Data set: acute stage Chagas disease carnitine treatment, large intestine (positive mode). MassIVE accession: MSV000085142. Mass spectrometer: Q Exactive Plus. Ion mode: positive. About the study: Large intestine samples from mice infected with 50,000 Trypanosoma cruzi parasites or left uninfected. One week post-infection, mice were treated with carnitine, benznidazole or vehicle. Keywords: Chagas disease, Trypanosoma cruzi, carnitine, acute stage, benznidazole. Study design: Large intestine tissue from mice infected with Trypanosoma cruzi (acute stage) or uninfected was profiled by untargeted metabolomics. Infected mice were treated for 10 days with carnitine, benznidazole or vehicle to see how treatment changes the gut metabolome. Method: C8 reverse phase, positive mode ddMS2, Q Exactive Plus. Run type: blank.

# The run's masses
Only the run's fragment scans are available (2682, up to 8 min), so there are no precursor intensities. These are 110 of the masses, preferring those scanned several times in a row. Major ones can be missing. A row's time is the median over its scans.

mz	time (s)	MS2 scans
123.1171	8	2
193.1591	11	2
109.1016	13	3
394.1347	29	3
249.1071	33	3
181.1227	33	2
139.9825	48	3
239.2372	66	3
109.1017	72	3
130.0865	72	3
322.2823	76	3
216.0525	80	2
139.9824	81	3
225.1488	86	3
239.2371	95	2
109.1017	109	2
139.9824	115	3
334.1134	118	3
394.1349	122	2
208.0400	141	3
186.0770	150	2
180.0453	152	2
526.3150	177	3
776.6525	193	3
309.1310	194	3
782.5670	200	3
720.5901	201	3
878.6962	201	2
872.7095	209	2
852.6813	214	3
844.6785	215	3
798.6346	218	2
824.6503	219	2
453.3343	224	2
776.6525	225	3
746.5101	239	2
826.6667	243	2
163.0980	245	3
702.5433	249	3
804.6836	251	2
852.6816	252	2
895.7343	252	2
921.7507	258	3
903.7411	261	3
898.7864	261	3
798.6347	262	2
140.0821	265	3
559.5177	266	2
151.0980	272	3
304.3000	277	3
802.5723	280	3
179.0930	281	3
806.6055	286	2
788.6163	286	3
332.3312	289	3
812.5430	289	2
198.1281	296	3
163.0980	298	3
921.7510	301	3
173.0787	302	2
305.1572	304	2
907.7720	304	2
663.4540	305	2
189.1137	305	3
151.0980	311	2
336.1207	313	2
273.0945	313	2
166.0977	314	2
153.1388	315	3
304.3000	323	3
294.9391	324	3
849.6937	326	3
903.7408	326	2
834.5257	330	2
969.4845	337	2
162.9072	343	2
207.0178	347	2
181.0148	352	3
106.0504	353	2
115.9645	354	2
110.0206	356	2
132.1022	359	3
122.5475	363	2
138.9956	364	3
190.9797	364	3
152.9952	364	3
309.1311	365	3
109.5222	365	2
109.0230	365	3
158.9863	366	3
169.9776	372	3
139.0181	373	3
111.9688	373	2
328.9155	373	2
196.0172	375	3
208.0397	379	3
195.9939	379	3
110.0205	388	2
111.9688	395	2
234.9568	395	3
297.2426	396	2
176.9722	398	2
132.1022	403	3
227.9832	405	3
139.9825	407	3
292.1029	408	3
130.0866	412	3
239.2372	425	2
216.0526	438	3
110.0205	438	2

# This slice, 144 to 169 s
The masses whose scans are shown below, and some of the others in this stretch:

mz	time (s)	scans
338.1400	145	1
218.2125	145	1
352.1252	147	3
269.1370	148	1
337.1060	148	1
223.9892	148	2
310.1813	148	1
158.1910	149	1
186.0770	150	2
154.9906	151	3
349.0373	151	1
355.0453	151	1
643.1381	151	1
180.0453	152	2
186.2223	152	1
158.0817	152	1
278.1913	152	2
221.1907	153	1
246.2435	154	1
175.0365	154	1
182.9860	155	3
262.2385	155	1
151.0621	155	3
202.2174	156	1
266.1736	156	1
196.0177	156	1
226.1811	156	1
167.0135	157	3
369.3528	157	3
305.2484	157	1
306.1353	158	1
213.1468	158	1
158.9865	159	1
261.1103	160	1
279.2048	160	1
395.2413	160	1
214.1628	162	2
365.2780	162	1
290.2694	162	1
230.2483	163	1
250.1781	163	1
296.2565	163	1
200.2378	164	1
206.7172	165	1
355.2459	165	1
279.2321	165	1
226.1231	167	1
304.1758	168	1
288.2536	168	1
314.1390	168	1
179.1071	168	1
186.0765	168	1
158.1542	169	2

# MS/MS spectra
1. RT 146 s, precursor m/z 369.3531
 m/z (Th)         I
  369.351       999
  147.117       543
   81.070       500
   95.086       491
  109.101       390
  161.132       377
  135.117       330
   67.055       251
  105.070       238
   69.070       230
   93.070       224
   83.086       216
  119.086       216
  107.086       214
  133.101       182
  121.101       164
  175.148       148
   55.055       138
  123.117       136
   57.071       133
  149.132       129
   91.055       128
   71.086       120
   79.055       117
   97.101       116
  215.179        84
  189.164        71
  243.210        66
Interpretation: The ion is C27H45+. Estimated probability 1.00. Likely class: Steroids and steroid derivatives.
Peak formulas, by exact mass:
- 55.055 C4H7+
- 57.071 C4H9+
- 67.055 C5H7+
- 69.070 C5H9+
- 71.086 C5H11+
- 79.055 C6H7+
- 81.070 C6H9+
- 83.086 C6H11+
- 91.055 C7H7+
- 93.070 C7H9+
- 95.086 C7H11+
- 97.101 C7H13+
- 105.070 C8H9+
- 107.086 C8H11+
- 109.101 C8H13+
- 119.086 C9H11+
- 121.101 C9H13+
- 123.117 C9H15+
- 133.101 C10H13+
- 135.117 C10H15+
- 147.117 C11H15+
- 149.132 C11H17+
- 161.132 C12H17+
- 175.148 C13H19+
- 189.164 C14H21+
- 215.179 C16H23+
- 369.351 precursor

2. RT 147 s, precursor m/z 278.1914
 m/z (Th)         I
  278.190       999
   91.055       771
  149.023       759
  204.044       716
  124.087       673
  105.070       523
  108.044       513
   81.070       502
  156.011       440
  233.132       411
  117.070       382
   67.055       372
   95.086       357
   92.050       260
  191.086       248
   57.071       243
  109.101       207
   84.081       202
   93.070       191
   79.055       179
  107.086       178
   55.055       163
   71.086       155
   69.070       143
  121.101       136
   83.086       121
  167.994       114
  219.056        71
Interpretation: The ion is C20H24N+. Estimated probability 1.00.
Peak formulas, by exact mass:
- 55.055 C4H7+
- 57.071 C4H9+
- 67.055 C5H7+
- 69.070 C5H9+
- 71.086 C5H11+
- 79.055 C6H7+
- 81.070 C6H9+
- 83.086 C6H11+
- 84.081 C5H10N+
- 91.055 C7H7+
- 92.050 C6H6N+
- 93.070 C7H9+
- 95.086 C7H11+
- 105.070 C8H9+
- 107.086 C8H11+
- 109.101 C8H13+
- 117.070 C9H9+
- 121.101 C9H13+
- 191.086 C15H11+
- 278.190 precursor

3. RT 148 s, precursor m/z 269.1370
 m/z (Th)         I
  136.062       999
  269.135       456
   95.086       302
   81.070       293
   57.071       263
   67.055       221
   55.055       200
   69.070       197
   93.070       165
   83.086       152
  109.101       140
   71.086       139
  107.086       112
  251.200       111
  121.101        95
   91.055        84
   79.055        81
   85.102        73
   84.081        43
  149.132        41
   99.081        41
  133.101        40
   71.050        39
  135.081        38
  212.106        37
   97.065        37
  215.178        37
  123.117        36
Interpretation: Ion formula probably C12H22NaO5+. This spectrum alone may not be enough to confirm it. Estimated probability 0.52.
Peak formulas, by exact mass:
- 55.055 C4H7+
- 57.071 C4H9+
- 67.055 C5H7+
- 69.070 C5H9+
- 71.086 C5H11+
- 79.055 C6H7+
- 81.070 C6H9+
- 83.086 C6H11+
- 85.102 C6H13+
- 91.055 C7H7+
- 93.070 C7H9+
- 95.086 C7H11+
- 99.081 C6H11O+
- 107.086 C8H11+
- 109.101 C8H13+
- 121.101 C9H13+
- 133.101 C10H13+
- 149.132 C11H17+
- 269.135 precursor

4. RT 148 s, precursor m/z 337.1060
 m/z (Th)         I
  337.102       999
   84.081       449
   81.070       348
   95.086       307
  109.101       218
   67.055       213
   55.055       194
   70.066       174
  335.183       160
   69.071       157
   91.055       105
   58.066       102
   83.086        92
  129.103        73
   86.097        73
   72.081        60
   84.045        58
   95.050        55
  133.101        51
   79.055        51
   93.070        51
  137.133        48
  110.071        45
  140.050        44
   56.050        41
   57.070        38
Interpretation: Low-mass fragments fit 137.133 C10H17+, 129.103 C6H13N2O+, 110.071 C5H8N3+, 109.101 C8H13+, 95.086 C7H11+, 95.050 C6H7O+, 93.070 C7H9+, 91.055 C7H7+, 86.097 C5H12N+, 84.081 C5H10N+, 84.045 C4H6NO+, 83.086 C6H11+, 81.070 C6H9+, 79.055 C6H7+, 72.081 C4H10N+, 70.066 C4H8N+, 69.071 C5H9+, 67.055 C5H7+, 58.066 C3H8N+, 57.070 C4H9+, 56.050 C3H6N+, 55.055 C4H7+.

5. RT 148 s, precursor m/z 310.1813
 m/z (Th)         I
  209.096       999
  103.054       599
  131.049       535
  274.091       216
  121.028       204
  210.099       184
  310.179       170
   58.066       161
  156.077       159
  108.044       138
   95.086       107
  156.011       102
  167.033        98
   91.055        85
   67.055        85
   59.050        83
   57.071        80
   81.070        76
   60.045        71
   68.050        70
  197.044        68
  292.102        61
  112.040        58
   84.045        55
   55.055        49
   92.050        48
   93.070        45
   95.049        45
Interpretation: Ion formula probably C20H24NO2+. A better scan would help confirm this. Estimated probability 0.69.
Peak formulas, by exact mass:
- 55.055 C4H7+
- 57.071 C4H9+
- 58.066 C3H8N+
- 59.050 C3H7O+
- 60.045 C2H6NO+
- 67.055 C5H7+
- 68.050 C4H6N+
- 81.070 C6H9+
- 84.045 C4H6NO+
- 91.055 C7H7+
- 92.050 C6H6N+
- 93.070 C7H9+
- 95.049 C6H7O+
- 95.086 C7H11+
- 103.054 C8H7+
- 108.044 C6H6NO+
- 112.040 C5H6NO2+
- 121.028 C7H5O2+
- 131.049 C9H7O+
- 209.096 C15H13O+
- 310.179 precursor

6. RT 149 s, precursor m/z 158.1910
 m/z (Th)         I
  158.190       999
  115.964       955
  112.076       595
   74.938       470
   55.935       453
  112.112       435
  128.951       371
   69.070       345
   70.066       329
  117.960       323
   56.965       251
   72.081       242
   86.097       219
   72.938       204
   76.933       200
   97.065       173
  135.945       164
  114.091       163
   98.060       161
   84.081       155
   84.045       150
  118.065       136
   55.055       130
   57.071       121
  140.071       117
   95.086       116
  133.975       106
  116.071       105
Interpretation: Low-mass fragments fit 86.097 C5H12N+, 72.081 C4H10N+.

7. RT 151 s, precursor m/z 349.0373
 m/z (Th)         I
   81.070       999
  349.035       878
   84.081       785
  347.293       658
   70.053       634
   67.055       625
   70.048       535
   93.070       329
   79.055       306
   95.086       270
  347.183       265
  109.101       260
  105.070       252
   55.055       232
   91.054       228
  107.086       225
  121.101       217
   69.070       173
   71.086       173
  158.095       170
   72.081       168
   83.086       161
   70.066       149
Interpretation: Low-mass fragments fit 109.101 C8H13+, 107.086 C8H11+, 105.070 C8H9+, 95.086 C7H11+, 93.070 C7H9+, 91.054 C7H7+, 84.081 C5H10N+, 81.070 C6H9+, 79.055 C6H7+, 72.081 C4H10N+, 71.086 C5H11+, 69.070 C5H9+, 67.055 C5H7+, 55.055 C4H7+.

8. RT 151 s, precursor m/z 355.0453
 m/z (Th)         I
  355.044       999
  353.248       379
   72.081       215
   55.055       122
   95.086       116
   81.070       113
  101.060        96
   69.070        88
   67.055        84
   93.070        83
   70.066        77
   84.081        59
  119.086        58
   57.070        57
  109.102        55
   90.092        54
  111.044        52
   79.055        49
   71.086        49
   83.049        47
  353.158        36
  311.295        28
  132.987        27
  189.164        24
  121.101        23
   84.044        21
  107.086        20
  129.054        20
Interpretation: Low-mass fragments fit 129.054 C6H9O3+, 121.101 C9H13+, 119.086 C9H11+, 111.044 C6H7O2+, 109.102 C8H13+, 107.086 C8H11+, 101.060 C5H9O2+, 95.086 C7H11+, 93.070 C7H9+, 90.092 C4H12NO+, 84.081 C5H10N+, 84.044 C4H6NO+, 83.049 C5H7O+, 81.070 C6H9+, 79.055 C6H7+, 72.081 C4H10N+, 71.086 C5H11+, 70.066 C4H8N+, 69.070 C5H9+, 67.055 C5H7+, 57.070 C4H9+.

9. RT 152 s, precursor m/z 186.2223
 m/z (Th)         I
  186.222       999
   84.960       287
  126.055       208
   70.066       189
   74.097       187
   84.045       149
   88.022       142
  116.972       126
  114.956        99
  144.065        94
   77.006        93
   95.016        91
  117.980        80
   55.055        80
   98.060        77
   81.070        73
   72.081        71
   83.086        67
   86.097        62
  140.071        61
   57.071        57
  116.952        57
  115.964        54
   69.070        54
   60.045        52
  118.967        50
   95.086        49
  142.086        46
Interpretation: Ion formula probably C12H28N+. A better scan would help confirm this.

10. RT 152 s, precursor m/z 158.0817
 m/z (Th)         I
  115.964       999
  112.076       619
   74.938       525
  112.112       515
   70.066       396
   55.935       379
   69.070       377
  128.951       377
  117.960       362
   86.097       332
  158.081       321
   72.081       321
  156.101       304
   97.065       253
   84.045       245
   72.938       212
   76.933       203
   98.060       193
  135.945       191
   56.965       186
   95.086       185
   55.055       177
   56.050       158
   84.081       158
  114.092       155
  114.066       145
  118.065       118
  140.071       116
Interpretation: Ion C7H12NO3+, likely [M+H]+ of C7H11NO3; structure open.

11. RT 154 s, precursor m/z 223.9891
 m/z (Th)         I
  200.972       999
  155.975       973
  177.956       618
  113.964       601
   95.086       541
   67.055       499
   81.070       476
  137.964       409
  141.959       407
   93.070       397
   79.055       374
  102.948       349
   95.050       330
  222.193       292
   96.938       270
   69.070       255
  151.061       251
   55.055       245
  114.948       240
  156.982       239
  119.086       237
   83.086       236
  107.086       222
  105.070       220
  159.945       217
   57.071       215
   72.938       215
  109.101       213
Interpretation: Likely inorganic or metal-containing ion. A better scan would help confirm this. Estimated probability 0.77.

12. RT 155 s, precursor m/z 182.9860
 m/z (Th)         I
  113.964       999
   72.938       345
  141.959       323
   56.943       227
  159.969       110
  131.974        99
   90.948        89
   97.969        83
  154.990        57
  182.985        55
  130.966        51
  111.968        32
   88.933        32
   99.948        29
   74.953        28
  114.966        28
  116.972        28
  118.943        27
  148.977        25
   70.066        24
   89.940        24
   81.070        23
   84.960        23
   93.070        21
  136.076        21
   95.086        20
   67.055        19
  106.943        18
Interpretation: Likely inorganic or metal-containing ion. Estimated probability 0.80.

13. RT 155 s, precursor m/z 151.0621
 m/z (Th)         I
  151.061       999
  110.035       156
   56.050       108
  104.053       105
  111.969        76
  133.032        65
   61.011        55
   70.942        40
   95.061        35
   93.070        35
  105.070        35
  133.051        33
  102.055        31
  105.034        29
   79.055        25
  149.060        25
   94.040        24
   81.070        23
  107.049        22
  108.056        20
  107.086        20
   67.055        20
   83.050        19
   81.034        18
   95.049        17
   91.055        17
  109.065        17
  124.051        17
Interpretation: The ion is C6H7N4O+.

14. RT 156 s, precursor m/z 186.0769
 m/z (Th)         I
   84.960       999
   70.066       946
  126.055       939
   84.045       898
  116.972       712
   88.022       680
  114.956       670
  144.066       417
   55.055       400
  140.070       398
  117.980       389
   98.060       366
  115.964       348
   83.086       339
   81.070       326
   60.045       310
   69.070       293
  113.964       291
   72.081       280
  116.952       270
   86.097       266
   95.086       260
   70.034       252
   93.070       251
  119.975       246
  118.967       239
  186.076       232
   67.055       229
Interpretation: Ion C8H12NO4+, likely [M+H]+ of C8H11NO4; structure open. Estimated probability 0.74.
Peak formulas, by exact mass:
- 55.055 C4H7+
- 60.045 C2H6NO+
- 67.055 C5H7+
- 69.070 C5H9+
- 70.066 C4H8N+
- 72.081 C4H10N+
- 81.070 C6H9+
- 83.086 C6H11+
- 84.045 C4H6NO+
- 86.097 C5H12N+
- 93.070 C7H9+
- 95.086 C7H11+
- 98.060 C5H8NO+
- 126.055 C6H8NO2+
- 140.070 C7H10NO2+
- 144.066 C6H10NO3+
- 186.076 precursor

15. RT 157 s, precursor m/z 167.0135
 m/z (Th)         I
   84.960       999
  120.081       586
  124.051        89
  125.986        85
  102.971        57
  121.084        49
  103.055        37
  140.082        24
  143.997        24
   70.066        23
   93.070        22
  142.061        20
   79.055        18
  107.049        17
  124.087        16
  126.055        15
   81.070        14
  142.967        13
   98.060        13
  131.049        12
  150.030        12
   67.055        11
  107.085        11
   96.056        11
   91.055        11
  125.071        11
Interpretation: Likely calcium adduct ion: CaC5H7N2O2+. A better scan would help confirm this. Estimated probability 0.82.

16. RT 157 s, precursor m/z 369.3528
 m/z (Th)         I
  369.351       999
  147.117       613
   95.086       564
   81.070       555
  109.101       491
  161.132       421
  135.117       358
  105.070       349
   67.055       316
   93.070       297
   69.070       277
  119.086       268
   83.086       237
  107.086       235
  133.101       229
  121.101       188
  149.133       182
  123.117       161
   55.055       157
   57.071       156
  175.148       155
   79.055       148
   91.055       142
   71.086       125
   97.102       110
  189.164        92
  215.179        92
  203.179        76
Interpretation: The ion is C27H45+. Estimated probability 1.00. Likely class: Steroids and steroid derivatives.
Peak formulas, by exact mass:
- 55.055 C4H7+
- 57.071 C4H9+
- 67.055 C5H7+
- 69.070 C5H9+
- 71.086 C5H11+
- 79.055 C6H7+
- 81.070 C6H9+
- 83.086 C6H11+
- 91.055 C7H7+
- 93.070 C7H9+
- 95.086 C7H11+
- 97.102 C7H13+
- 105.070 C8H9+
- 107.086 C8H11+
- 109.101 C8H13+
- 119.086 C9H11+
- 121.101 C9H13+
- 123.117 C9H15+
- 133.101 C10H13+
- 135.117 C10H15+
- 147.117 C11H15+
- 149.133 C11H17+
- 161.132 C12H17+
- 175.148 C13H19+
- 189.164 C14H21+
- 203.179 C15H23+
- 215.179 C16H23+
- 369.351 precursor

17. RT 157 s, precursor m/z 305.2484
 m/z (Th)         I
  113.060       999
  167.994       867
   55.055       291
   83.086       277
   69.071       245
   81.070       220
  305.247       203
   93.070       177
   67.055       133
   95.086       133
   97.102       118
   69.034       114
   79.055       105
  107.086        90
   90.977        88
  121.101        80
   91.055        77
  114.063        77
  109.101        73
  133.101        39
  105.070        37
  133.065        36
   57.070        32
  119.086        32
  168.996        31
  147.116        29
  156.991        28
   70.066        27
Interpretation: The ion is C20H33O2+. Estimated probability 0.98.
Peak formulas, by exact mass:
- 55.055 C4H7+
- 67.055 C5H7+
- 69.034 C4H5O+
- 69.071 C5H9+
- 79.055 C6H7+
- 81.070 C6H9+
- 83.086 C6H11+
- 91.055 C7H7+
- 93.070 C7H9+
- 95.086 C7H11+
- 97.102 C7H13+
- 107.086 C8H11+
- 109.101 C8H13+
- 113.060 C6H9O2+
- 121.101 C9H13+
- 305.247 precursor

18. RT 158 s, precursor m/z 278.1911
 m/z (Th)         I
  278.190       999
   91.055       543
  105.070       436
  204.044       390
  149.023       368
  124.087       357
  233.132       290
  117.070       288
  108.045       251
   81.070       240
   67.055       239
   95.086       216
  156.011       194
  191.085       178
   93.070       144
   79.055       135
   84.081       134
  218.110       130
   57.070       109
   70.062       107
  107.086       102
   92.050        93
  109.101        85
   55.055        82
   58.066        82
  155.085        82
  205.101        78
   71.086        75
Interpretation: The ion is C20H24N+. Estimated probability 1.00.
Peak formulas, by exact mass:
- 55.055 C4H7+
- 57.070 C4H9+
- 58.066 C3H8N+
- 67.055 C5H7+
- 71.086 C5H11+
- 79.055 C6H7+
- 81.070 C6H9+
- 84.081 C5H10N+
- 91.055 C7H7+
- 92.050 C6H6N+
- 93.070 C7H9+
- 95.086 C7H11+
- 105.070 C8H9+
- 107.086 C8H11+
- 109.101 C8H13+
- 117.070 C9H9+
- 155.085 C12H11+
- 191.085 C15H11+
- 205.101 C16H13+
- 218.110 C17H14+•
- 233.132 C18H17+
- 278.190 precursor

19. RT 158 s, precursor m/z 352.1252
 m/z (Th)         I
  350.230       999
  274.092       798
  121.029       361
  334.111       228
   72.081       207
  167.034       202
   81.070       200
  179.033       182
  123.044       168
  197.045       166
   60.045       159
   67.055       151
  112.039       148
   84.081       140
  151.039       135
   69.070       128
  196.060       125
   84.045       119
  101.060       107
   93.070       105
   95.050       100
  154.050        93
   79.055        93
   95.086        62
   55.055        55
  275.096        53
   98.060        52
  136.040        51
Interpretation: Ion C13H22NO10+, likely [M+H]+ of C13H21NO10; structure open. Estimated probability 0.94.
Possible structures for C13H21NO10 [M+H]+ (probability):
- 11% N-Acetyl-9-O-acetylneuraminic acid, CC(=O)NC1C(O)CC(O)(C(=O)O)OC1C(O)C(O)COC(C)=O
- 4% CC(=O)NC1C(OC(C)=O)CC(O)(C(=O)O)OC1C(O)C(O)CO
- 85% not listed
Peak formulas, by exact mass:
- 55.055 C4H7+
- 60.045 C2H6NO+
- 67.055 C5H7+
- 69.070 C5H9+
- 72.081 C4H10N+
- 79.055 C6H7+
- 81.070 C6H9+
- 84.045 C4H6NO+
- 84.081 C5H10N+
- 93.070 C7H9+
- 95.050 C6H7O+
- 95.086 C7H11+
- 98.060 C5H8NO+
- 101.060 C5H9O2+
- 112.039 C5H6NO2+
- 121.029 C7H5O2+
- 123.044 C7H7O2+
- 136.040 C7H6NO2+
- 151.039 C8H7O3+
- 154.050 C7H8NO3+
- 167.034 C8H7O4+
- 179.033 C9H7O4+

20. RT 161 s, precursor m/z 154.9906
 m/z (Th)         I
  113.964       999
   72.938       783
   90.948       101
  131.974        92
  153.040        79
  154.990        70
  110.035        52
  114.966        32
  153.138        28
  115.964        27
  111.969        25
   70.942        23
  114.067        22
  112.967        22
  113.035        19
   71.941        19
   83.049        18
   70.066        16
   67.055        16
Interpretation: Likely inorganic or metal-containing ion. Estimated probability 0.80.

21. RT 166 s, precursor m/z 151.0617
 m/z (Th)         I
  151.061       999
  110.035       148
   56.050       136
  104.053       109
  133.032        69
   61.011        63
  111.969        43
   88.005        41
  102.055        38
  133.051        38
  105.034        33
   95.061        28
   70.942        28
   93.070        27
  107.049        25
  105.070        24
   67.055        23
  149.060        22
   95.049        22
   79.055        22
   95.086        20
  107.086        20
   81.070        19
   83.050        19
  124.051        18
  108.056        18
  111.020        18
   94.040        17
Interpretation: The ion is C6H7N4O+.

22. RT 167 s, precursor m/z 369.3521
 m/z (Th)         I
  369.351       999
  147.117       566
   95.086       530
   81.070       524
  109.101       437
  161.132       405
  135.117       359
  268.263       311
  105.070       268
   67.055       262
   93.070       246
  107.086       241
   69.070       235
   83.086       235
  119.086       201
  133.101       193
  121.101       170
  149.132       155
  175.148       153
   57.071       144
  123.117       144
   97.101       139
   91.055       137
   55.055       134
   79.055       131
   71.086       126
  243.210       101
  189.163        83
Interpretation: The ion is C27H45+. Estimated probability 1.00. Likely class: Steroids and steroid derivatives.
Possible structures (probability):
- 18% Cholestan-3-One, CC(C)CCCC(C)C1CCC2C3CCC4CC(=O)CCC4(C)C3CCC12C as [M+H-H2O]+
- 7% 5-beta-cholestan-3-beta,6-beta-diol, CC(C)CCCC(C)C1CCC2C3CC(O)C4CC(O)CCC4(C)C3CCC12C as [M+H-2H2O]+
- 6% 5beta-cholestane-3alpha,7alpha-diol, CC(C)CCCC(C)C1CCC2C3C(O)CC4CC(O)CCC4(C)C3CCC12C as [M+H-2H2O]+
- 6% 5alpha-Hydroxycholesterol, CC(C)CCCC(C)C1CCC2C3CCC4(O)CC(O)CCC4(C)C3CCC12C as [M+H-2H2O]+
- 5% CC(C)CCCC(C)C1CCC2C3CCC4CC(O)CC(O)C4(C)C3CCC12C as [M+H-2H2O]+
- 58% not listed
Peak formulas, by exact mass:
- 55.055 C4H7+
- 57.071 C4H9+
- 67.055 C5H7+
- 69.070 C5H9+
- 71.086 C5H11+
- 79.055 C6H7+
- 81.070 C6H9+
- 83.086 C6H11+
- 91.055 C7H7+
- 93.070 C7H9+
- 95.086 C7H11+
- 97.101 C7H13+
- 105.070 C8H9+
- 107.086 C8H11+
- 109.101 C8H13+
- 119.086 C9H11+
- 121.101 C9H13+
- 123.117 C9H15+
- 133.101 C10H13+
- 135.117 C10H15+
- 147.117 C11H15+
- 149.132 C11H17+
- 161.132 C12H17+
- 175.148 C13H19+
- 189.163 C14H21+
- 369.351 precursor

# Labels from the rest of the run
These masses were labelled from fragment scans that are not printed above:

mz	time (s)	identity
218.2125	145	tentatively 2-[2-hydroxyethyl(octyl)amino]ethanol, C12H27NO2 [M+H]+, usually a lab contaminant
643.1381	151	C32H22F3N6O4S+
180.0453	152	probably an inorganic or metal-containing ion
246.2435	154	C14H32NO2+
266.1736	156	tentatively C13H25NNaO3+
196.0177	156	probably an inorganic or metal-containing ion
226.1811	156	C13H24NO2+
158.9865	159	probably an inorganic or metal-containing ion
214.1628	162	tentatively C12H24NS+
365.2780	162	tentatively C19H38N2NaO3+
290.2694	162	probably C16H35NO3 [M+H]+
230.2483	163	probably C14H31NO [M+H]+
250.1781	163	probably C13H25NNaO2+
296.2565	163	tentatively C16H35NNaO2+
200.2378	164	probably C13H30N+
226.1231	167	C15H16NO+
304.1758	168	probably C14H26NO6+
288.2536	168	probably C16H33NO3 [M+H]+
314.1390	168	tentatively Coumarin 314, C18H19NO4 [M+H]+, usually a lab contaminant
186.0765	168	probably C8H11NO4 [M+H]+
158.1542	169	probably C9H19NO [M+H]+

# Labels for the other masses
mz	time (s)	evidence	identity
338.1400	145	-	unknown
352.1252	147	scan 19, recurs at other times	probably C13H21NO10 [M+H]+ (perhaps background, or a peak's tail)
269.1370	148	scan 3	tentatively C12H22NaO5+
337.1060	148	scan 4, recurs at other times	unknown (perhaps background, or a peak's tail)
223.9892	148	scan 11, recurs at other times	probably an inorganic or metal-containing ion (perhaps background, or a peak's tail)
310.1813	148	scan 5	tentatively C20H24NO2+
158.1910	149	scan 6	unknown
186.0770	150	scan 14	probably C8H11NO4 [M+H]+
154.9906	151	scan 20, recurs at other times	probably an inorganic or metal-containing ion (perhaps background, or a peak's tail)
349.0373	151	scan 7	unknown
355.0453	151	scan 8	unknown
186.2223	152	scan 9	tentatively C12H28N+
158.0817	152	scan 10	probably C7H11NO3 [M+H]+
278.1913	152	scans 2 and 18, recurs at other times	C20H24N+ (perhaps background, or a peak's tail)
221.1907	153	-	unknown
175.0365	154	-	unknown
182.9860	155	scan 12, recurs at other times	probably an inorganic or metal-containing ion (perhaps background, or a peak's tail)
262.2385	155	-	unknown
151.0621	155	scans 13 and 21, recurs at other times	probably C6H7N4O+ (perhaps background, or a peak's tail)
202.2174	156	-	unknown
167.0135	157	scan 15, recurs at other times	probably a calcium adduct ion (perhaps background, or a peak's tail)
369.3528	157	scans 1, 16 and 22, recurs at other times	C27H45+ (perhaps background, or a peak's tail)
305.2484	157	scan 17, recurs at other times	C20H33O2+ (perhaps background, or a peak's tail)
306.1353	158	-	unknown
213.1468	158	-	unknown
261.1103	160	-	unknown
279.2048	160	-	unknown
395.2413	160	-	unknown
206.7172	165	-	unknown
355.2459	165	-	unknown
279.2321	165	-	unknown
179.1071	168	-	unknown